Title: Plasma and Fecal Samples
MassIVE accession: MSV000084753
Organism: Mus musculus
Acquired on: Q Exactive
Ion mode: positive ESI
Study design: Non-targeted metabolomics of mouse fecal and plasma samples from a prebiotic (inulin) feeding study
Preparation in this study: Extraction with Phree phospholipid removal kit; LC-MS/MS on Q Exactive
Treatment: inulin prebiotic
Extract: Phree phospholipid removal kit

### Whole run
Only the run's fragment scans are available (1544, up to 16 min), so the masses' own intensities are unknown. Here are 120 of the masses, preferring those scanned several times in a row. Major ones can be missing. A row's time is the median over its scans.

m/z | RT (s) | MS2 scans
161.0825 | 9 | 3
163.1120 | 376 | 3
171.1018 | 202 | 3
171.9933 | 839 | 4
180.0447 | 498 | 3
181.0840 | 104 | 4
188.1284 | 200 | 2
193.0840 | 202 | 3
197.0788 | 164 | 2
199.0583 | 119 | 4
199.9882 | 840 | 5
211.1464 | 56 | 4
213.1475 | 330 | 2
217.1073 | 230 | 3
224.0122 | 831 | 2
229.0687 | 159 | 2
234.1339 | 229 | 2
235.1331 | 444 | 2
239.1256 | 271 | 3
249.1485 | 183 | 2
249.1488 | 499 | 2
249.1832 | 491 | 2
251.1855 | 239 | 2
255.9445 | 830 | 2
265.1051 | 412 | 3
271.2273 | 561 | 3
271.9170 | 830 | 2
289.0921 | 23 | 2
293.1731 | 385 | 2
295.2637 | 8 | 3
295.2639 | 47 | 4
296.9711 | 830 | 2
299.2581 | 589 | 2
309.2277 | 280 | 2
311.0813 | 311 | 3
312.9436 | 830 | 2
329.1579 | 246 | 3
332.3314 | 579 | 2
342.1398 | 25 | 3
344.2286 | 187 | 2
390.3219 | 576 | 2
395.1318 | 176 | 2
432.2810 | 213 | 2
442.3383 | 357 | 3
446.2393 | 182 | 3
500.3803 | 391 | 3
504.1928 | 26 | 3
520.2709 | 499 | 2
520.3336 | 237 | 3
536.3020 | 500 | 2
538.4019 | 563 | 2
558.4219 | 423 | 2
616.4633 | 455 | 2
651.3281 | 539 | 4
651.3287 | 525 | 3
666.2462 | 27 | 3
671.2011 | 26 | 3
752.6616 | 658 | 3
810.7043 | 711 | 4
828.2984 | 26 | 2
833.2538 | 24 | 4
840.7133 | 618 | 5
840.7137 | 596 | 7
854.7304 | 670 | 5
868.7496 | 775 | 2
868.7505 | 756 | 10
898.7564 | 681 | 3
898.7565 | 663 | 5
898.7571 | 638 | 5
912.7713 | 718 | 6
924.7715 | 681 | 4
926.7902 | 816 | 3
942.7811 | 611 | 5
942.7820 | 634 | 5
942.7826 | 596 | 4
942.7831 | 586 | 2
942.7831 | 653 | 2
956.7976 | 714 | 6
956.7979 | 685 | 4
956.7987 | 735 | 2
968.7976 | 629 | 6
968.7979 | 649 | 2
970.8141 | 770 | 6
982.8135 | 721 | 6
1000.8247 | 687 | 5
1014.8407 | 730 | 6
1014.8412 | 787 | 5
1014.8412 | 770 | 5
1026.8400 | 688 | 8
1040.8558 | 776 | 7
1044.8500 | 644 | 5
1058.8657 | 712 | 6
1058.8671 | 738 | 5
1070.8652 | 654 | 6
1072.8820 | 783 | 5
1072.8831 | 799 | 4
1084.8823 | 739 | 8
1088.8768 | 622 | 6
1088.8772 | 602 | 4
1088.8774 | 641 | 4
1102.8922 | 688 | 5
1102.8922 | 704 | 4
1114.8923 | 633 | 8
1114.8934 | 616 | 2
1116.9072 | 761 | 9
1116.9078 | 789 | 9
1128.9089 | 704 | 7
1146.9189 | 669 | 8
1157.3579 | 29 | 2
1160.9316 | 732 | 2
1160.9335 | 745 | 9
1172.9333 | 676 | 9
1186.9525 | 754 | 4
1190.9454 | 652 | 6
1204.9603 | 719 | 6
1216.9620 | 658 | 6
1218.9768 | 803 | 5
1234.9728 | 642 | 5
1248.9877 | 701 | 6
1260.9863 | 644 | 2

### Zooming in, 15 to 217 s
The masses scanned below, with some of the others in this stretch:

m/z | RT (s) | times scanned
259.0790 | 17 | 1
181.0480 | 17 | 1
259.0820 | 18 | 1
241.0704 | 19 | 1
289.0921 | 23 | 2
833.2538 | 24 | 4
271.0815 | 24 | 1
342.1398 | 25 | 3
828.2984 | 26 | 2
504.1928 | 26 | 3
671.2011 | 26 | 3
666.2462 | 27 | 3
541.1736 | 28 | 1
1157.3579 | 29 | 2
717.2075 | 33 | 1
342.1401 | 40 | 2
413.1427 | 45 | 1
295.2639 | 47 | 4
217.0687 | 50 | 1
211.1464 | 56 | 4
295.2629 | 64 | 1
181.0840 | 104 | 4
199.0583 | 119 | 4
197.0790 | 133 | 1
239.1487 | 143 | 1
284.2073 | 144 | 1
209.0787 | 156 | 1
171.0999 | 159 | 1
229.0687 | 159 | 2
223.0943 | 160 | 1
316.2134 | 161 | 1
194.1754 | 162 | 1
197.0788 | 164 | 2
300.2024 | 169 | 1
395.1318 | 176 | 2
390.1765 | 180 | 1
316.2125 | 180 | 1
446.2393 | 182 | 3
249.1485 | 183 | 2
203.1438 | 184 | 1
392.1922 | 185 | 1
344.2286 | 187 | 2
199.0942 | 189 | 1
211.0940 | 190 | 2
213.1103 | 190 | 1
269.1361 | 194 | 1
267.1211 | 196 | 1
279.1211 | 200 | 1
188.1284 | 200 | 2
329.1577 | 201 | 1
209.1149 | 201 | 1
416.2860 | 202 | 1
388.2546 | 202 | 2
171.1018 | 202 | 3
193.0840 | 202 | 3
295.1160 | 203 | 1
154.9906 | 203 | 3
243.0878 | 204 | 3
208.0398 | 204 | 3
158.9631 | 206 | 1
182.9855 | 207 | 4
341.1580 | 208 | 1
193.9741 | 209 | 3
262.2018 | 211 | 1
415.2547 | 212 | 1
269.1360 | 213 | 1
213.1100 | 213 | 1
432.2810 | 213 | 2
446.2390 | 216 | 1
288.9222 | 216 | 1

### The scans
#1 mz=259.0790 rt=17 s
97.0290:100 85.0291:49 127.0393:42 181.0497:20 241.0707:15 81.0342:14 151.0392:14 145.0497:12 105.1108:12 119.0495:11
Formula candidates: C9H16NaO7+ 0.63. Top candidate: [M+Na]+ of C9H16O7. Under C9H16NaO7+: assigned ions: 181.0497 C9H9O4+, 151.0392 C8H7O3+, 145.0497 C6H9O4+, 127.0393 C6H7O3+, 119.0495 C8H7O+, 97.0290 C5H5O2+, 85.0291 C4H5O2+, 81.0342 C5H5O+.

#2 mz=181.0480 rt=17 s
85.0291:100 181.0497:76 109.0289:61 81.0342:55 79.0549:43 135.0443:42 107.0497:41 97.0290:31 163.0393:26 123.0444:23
Fragments with one fitting formula: 123.0444 C7H7O2+, 109.0289 C6H5O2+, 97.0290 C5H5O2+, 85.0291 C4H5O2+, 81.0342 C5H5O+, 79.0549 C6H7+.

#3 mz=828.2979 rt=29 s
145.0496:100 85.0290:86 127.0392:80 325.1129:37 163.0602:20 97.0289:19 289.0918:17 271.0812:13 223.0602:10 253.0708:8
C30H54NO25+; most likely C30H50O25 as [M+NH4]+. No structure assigned. (p = 0.98).
Peak formulas, by exact mass: 85.0290: C4H5O2+ | 97.0289: C5H5O2+ | 127.0392: C6H7O3+ | 145.0496: C6H9O4+ | 163.0602: C6H11O5+ | 223.0602: C11H11O5+ | 253.0708: C12H13O6+ | 271.0812: C12H15O7+ | 289.0918: C12H17O8+ | 325.1129: C12H21O10+

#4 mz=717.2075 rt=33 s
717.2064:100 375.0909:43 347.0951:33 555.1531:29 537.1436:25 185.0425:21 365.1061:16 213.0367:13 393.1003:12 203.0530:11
C25H42NaO22+; most likely C25H42O22 as [M+Na]+. No structure assigned. (p = 0.95). Likely class: Organooxygen compounds.
Peak formulas, by exact mass: 185.0425: C6H10NaO5+ | 203.0530: C6H12NaO6+ | 213.0367: C7H10NaO6+ | 347.0951: C12H20NaO10+ | 365.1061: C12H22NaO11+ | 375.0909: C13H20NaO11+ | 393.1003: C13H22NaO12+ | 537.1436: C19H30NaO16+ | 555.1531: C19H32NaO17+ | 717.2064: C25H42NaO22+ (precursor)

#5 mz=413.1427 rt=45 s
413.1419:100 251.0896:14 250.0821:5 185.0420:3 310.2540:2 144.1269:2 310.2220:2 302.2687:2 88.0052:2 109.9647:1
C17H26NaO10+; most likely C17H26O10 as [M+Na]+. No structure assigned. (p = 0.93).
Peak formulas, by exact mass: 185.0420: C6H10NaO5+ | 250.0821: C11H15NaO5+• | 251.0896: C11H16NaO5+ | 413.1419: C17H26NaO10+ (precursor)
Possible structures for C17H26O10 [M+Na]+ (probability): COc1cc(CC(O)CO)cc(OC)c1OC1OC(CO)C(O)C(O)C1O, p=18% | other, p=82%

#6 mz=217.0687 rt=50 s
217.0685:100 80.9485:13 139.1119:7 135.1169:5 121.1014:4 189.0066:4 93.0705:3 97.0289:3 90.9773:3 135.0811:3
Fragments with one fitting formula: 93.0705 C7H9+.

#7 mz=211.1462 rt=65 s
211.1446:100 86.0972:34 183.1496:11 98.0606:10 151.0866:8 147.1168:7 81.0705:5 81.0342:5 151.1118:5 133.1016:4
C11H19N2O2+; most likely C11H18N2O2 as [M+H]+. No structure assigned. (p = 0.80). Likely class: Carboxylic acids and derivatives.
Peak formulas, by exact mass: 81.0342: C5H5O+ | 81.0705: C6H9+ | 86.0972: C5H12N+ | 98.0606: C5H8NO+ | 133.1016: C10H13+ (CH6N2O2 lost) | 151.0866: C8H11N2O+ (C3H8O lost) | 151.1118: C10H15O+ (CH4N2O lost) | 183.1496: C10H19N2O+ (CO lost) | 211.1446: C11H19N2O2+ (precursor)

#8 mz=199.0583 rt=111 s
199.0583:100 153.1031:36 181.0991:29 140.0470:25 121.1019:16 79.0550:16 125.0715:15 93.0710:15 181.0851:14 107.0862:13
Fragments with one fitting formula: 125.0715 C6H9N2O+.

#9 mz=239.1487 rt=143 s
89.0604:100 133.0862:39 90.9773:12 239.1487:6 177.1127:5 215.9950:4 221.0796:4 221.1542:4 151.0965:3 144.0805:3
The ion is C10H23O6+. (p = 1.00). Likely class: Organooxygen compounds. May be an in-source fragment.
Peak formulas, by exact mass: 89.0604: C4H9O2+ | 133.0862: C6H13O3+ | 177.1127: C8H17O4+ (C2H6O2 lost) | 239.1487: C10H23O6+ (precursor)

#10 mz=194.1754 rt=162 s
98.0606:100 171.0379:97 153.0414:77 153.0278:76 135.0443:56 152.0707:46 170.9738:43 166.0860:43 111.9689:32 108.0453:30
No confident match or formula.

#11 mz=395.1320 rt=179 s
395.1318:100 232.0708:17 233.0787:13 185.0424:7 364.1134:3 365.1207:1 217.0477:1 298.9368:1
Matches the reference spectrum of Syringin. Formula C17H24O9, ion [M+Na]+, structure C(=CCO)c1cc(OC)c(OC2OC(CO)C(O)C(O)C2O)c(OC)c1. Regioisomers cannot be ruled out by MS2. Class: Organic oxygen compounds / Organooxygen compounds.
Peak formulas, by exact mass: 185.0424: C6H10NaO5+ | 217.0477: C10H10NaO4+ | 232.0708: C11H13NaO4+• | 233.0787: C11H14NaO4+ | 364.1134: C16H21NaO8+• | 365.1207: C16H22NaO8+ (CH2O lost) | 395.1318: C17H24NaO9+ (precursor)

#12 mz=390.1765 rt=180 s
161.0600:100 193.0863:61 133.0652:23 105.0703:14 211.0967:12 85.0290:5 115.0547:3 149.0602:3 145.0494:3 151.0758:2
Elutes with scan 11, and the two masses fit one molecule, C17H24O9, as [M+Na]+ there and [M+NH4]+ here. Level 2: Syringin | C17H24O9 | [M+NH4]+ | C1(CO)OC(Oc2c(OC)cc(C=CCO)cc2OC)C(O)C(O)C1O Stereochemistry is not determined. (Organooxygen compounds).
Peak formulas, by exact mass: 85.0290: C4H5O2+ | 105.0703: C8H9+ | 115.0547: C9H7+ | 133.0652: C9H9O+ | 145.0494: C6H9O4+ | 149.0602: C9H9O2+ | 151.0758: C9H11O2+ | 161.0600: C10H9O2+ | 193.0863: C11H13O3+ | 211.0967: C11H15O4+

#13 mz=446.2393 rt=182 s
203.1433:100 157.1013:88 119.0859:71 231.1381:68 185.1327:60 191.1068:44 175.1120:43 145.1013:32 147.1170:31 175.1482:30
C21H36NO9+; most likely C21H32O9 as [M+NH4]+. No structure assigned. (p = 0.99). Likely class: Prenol lipids.
Peak formulas, by exact mass: 119.0859: C9H11+ | 145.1013: C11H13+ | 147.1170: C11H15+ | 157.1013: C12H13+ | 175.1120: C12H15O+ | 175.1482: C13H19+ | 185.1327: C14H17+ | 191.1068: C12H15O2+ | 203.1433: C14H19O+ | 231.1381: C15H19O2+

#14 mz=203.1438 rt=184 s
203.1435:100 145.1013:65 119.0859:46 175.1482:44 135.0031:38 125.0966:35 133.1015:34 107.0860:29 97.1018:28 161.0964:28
Precursor loses CO to 175.1482, C3H6 to 161.0964, C6H6 to 125.0966. Fragments with one fitting formula: 145.1013 C11H13+, 133.1015 C10H13+, 125.0966 C8H13O+, 119.0859 C9H11+, 107.0860 C8H11+, 97.1018 C7H13+.

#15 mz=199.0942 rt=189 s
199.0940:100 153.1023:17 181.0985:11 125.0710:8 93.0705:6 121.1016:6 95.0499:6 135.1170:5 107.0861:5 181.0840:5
Precursor loses H2O to 181.0840. Fragments with one fitting formula: 153.1023 C8H13N2O+, 125.0710 C6H9N2O+.

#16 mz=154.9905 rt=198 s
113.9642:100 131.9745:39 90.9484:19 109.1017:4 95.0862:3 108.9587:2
Probably not a sample metabolite as such: iron adduct ion, FeC4H7N2O+. (p = 0.92)

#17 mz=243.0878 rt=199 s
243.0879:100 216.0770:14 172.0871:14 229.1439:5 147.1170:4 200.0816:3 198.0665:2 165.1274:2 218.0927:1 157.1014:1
Likely lumichrome, Cc1cc2nc3[nH]c(=O)[nH]c(=O)c3nc2cc1C (C12H10N4O2, [M+H]+). (p = 0.73). Likely class: Pteridines and derivatives.
Peak formulas, by exact mass: 172.0871: C10H10N3+ (C2HNO2 lost) | 198.0665: C11H8N3O+ (CH3NO lost) | 200.0816: C11H10N3O+ (HNCO lost) | 216.0770: C11H10N3O2+ (HCN lost) | 243.0879: C12H11N4O2+ (precursor)
Possible structures for C12H10N4O2 [M+H]+ (probability): lumichrome, Cc1cc2nc3[nH]c(=O)[nH]c(=O)c3nc2cc1C, p=73% | other, p=27%

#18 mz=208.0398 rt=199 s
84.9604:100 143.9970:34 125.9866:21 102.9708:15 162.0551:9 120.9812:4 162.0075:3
Probably not a sample metabolite as such: calcium adduct ion, CaC7H10N3O2+. (p = 0.80)

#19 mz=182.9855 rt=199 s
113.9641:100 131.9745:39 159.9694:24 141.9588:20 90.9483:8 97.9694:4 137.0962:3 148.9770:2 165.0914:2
Likely inorganic or metal-containing ion. (p = 0.80)

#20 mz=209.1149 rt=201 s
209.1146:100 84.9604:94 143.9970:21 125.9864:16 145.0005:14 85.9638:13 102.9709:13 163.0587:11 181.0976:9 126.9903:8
Best ion formula, uncertain: C10H18NaO3+. This spectrum alone may not be enough to confirm it. Some main peaks are unassigned, so the spectrum may be mixed.

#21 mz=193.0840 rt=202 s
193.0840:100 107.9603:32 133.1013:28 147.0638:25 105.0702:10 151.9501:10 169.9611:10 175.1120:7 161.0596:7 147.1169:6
The ion is C9H14NaO3+. Another ion of the same compound would help confirm this.

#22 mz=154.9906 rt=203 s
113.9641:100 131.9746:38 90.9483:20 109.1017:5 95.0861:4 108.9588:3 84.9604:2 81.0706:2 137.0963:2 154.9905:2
Probably not a sample metabolite as such: iron adduct ion, FeC4H7N2O+. (p = 0.92)

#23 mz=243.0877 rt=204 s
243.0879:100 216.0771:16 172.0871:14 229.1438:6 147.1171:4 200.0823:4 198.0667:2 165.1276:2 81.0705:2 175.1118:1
Likely lumichrome, Cc1cc2nc3[nH]c(=O)[nH]c(=O)c3nc2cc1C (C12H10N4O2, [M+H]+). (p = 0.73). Likely class: Pteridines and derivatives.
Peak formulas, by exact mass: 172.0871: C10H10N3+ (C2HNO2 lost) | 198.0667: C11H8N3O+ (CH3NO lost) | 200.0823: C11H10N3O+ (HNCO lost) | 216.0771: C11H10N3O2+ (HCN lost) | 243.0879: C12H11N4O2+ (precursor)
Possible structures for C12H10N4O2 [M+H]+ (probability): lumichrome, Cc1cc2nc3[nH]c(=O)[nH]c(=O)c3nc2cc1C, p=73% | other, p=27%

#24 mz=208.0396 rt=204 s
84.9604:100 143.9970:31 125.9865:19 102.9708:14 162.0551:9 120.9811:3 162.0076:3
Probably not a sample metabolite as such: calcium adduct ion, CaC7H10N3O2+. (p = 0.80)

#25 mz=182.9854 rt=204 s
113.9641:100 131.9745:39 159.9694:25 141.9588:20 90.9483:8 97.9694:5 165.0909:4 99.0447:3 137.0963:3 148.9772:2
Likely inorganic or metal-containing ion. (p = 0.80)

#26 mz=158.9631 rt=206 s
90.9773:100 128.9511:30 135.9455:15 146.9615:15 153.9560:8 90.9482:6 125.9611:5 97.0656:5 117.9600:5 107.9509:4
Likely salt cluster ion. (p = 0.80)

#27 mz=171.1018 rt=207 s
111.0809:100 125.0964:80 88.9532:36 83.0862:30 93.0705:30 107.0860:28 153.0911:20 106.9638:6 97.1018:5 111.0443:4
C9H15O3+; most likely C9H14O3 as [M+H]+. No structure assigned. (p = 0.86).
Peak formulas, by exact mass: 83.0862: C6H11+ (C3H4O3 lost) | 93.0705: C7H9+ (C2H6O3 lost) | 97.1018: C7H13+ (C2H2O3 lost) | 107.0860: C8H11+ (CH2O2 + H2O lost) | 111.0809: C7H11O+ (C2H4O2 lost) | 125.0964: C8H13O+ (CH2O2 lost) | 153.0911: C9H13O2+ (H2O lost)

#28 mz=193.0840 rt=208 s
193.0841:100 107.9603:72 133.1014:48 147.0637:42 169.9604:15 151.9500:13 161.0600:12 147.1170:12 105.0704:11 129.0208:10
Elutes with scan 27, and together they fit one molecule, C9H14O3, as [M+H]+ there and [M+Na]+ here. The ion is then C9H14NaO3+.

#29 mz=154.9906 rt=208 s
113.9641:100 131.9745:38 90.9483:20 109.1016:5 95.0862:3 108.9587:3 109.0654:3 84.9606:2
Probably not a sample metabolite as such: iron adduct ion, FeC4H7N2O+. (p = 0.92)

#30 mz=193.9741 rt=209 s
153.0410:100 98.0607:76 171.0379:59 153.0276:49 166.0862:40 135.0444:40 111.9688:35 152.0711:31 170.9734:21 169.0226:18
Unassigned.

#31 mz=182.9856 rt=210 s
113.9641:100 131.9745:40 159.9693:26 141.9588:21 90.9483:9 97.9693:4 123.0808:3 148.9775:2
Likely inorganic or metal-containing ion. (p = 0.80)

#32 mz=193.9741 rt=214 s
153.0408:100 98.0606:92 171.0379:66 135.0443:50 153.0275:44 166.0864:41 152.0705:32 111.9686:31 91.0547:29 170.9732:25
No annotation.

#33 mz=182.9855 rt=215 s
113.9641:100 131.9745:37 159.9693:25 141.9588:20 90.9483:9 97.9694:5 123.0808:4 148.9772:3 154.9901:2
Likely inorganic or metal-containing ion. (p = 0.80)

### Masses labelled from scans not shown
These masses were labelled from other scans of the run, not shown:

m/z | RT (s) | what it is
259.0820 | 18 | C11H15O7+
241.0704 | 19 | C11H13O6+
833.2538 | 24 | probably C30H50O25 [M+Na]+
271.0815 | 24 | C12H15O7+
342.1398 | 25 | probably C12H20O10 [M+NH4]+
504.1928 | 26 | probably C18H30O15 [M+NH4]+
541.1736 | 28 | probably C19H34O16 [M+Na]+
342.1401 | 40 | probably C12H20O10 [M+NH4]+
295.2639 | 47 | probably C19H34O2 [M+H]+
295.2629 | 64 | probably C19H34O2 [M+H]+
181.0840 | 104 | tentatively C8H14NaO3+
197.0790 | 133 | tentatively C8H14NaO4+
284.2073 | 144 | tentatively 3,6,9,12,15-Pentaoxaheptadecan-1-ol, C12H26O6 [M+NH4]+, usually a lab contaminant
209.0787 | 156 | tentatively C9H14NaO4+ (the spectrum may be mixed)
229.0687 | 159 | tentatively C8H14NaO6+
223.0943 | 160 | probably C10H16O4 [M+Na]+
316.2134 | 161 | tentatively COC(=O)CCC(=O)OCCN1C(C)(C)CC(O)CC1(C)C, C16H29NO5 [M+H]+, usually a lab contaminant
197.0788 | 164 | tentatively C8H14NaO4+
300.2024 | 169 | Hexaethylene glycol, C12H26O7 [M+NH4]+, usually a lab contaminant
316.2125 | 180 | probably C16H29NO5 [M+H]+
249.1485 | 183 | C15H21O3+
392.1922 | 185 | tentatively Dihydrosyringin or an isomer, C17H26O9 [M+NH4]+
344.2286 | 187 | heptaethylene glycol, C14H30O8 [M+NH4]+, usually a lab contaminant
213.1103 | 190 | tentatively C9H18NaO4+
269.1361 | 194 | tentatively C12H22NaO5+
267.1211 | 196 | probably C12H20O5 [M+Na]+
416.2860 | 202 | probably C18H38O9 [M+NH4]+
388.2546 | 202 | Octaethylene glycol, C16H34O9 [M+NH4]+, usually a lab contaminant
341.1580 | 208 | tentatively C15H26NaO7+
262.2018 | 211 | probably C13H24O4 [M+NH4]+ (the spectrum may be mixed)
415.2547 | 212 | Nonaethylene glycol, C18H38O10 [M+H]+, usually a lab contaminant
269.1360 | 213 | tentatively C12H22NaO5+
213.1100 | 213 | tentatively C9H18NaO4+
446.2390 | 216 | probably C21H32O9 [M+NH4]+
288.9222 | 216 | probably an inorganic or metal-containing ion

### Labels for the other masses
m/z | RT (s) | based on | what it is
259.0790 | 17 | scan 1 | no label
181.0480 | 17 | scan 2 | no label
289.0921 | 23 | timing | probably [M+H-2H2O]+ of the molecule that gives 342.1398 (C12H20O10)
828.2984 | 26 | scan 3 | probably C30H50O25 [M+NH4]+
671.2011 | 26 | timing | probably [2M+Na]+ of the molecule that gives 342.1398 (C12H20O10)
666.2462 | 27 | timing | probably [2M+NH4]+ of the molecule that gives 342.1398 (C12H20O10)
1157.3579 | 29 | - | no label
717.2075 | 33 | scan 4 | probably C25H42O22 [M+Na]+
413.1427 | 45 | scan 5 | probably C17H26O10 [M+Na]+
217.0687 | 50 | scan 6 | no label
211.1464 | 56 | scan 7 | probably C11H18N2O2 [M+H]+
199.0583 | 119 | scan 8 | no label
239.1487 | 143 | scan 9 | C10H23O6+
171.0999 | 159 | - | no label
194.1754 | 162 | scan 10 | no label
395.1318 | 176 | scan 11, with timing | probably [M+Na]+ of the molecule that gives 390.1765 (putatively Syringin or an isomer)
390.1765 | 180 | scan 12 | putatively Syringin or an isomer, C17H24O9 [M+NH4]+
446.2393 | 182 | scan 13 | probably C21H32O9 [M+NH4]+
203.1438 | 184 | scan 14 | no label
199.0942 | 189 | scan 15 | no label
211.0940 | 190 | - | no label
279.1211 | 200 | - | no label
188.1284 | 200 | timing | probably [M+NH4]+ of the molecule that gives 171.1018 (C9H14O3)
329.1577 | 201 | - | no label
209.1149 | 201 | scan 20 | tentatively C10H18NaO3+ (the spectrum may be mixed)
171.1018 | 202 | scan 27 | probably C9H14O3 [M+H]+
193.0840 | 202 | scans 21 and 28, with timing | probably [M+Na]+ of the molecule that gives 171.1018 (C9H14O3)
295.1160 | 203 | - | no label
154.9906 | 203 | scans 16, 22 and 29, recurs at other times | probably an iron adduct ion (perhaps background, or a peak's tail)
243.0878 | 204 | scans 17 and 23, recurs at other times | likely lumichrome, C12H10N4O2 [M+H]+ (perhaps background, or a peak's tail)
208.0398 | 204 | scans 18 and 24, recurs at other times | probably a calcium adduct ion (perhaps background, or a peak's tail)
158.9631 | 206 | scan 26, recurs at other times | probably a salt cluster ion (perhaps background, or a peak's tail)
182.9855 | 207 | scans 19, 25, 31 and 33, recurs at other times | probably an inorganic or metal-containing ion (perhaps background, or a peak's tail)
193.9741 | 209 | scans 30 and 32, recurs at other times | no label (perhaps background, or a peak's tail)
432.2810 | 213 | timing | probably [M+NH4]+ of the molecule that gives 415.2547 (Nonaethylene glycol), usually a lab contaminant

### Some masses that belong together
- At 25 s, 4 masses probably come from one molecule, C12H20O10: 342.1398 [M+NH4]+, 289.0921 [M+H-2H2O]+, 671.2011 [2M+Na]+ and 666.2462 [2M+NH4]+.
- At 180 s, 2 masses probably come from one molecule, putatively Syringin or an isomer (C17H24O9): 390.1765 [M+NH4]+ and 395.1318 [M+Na]+.
- At 202 s, 3 masses probably come from one molecule, C9H14O3: 171.1018 [M+H]+, 193.0840 [M+Na]+ and 188.1284 [M+NH4]+.
- At 212 s, 2 masses probably come from one molecule, Nonaethylene glycol (C18H38O10), usually a lab contaminant: 415.2547 [M+H]+ and 432.2810 [M+NH4]+.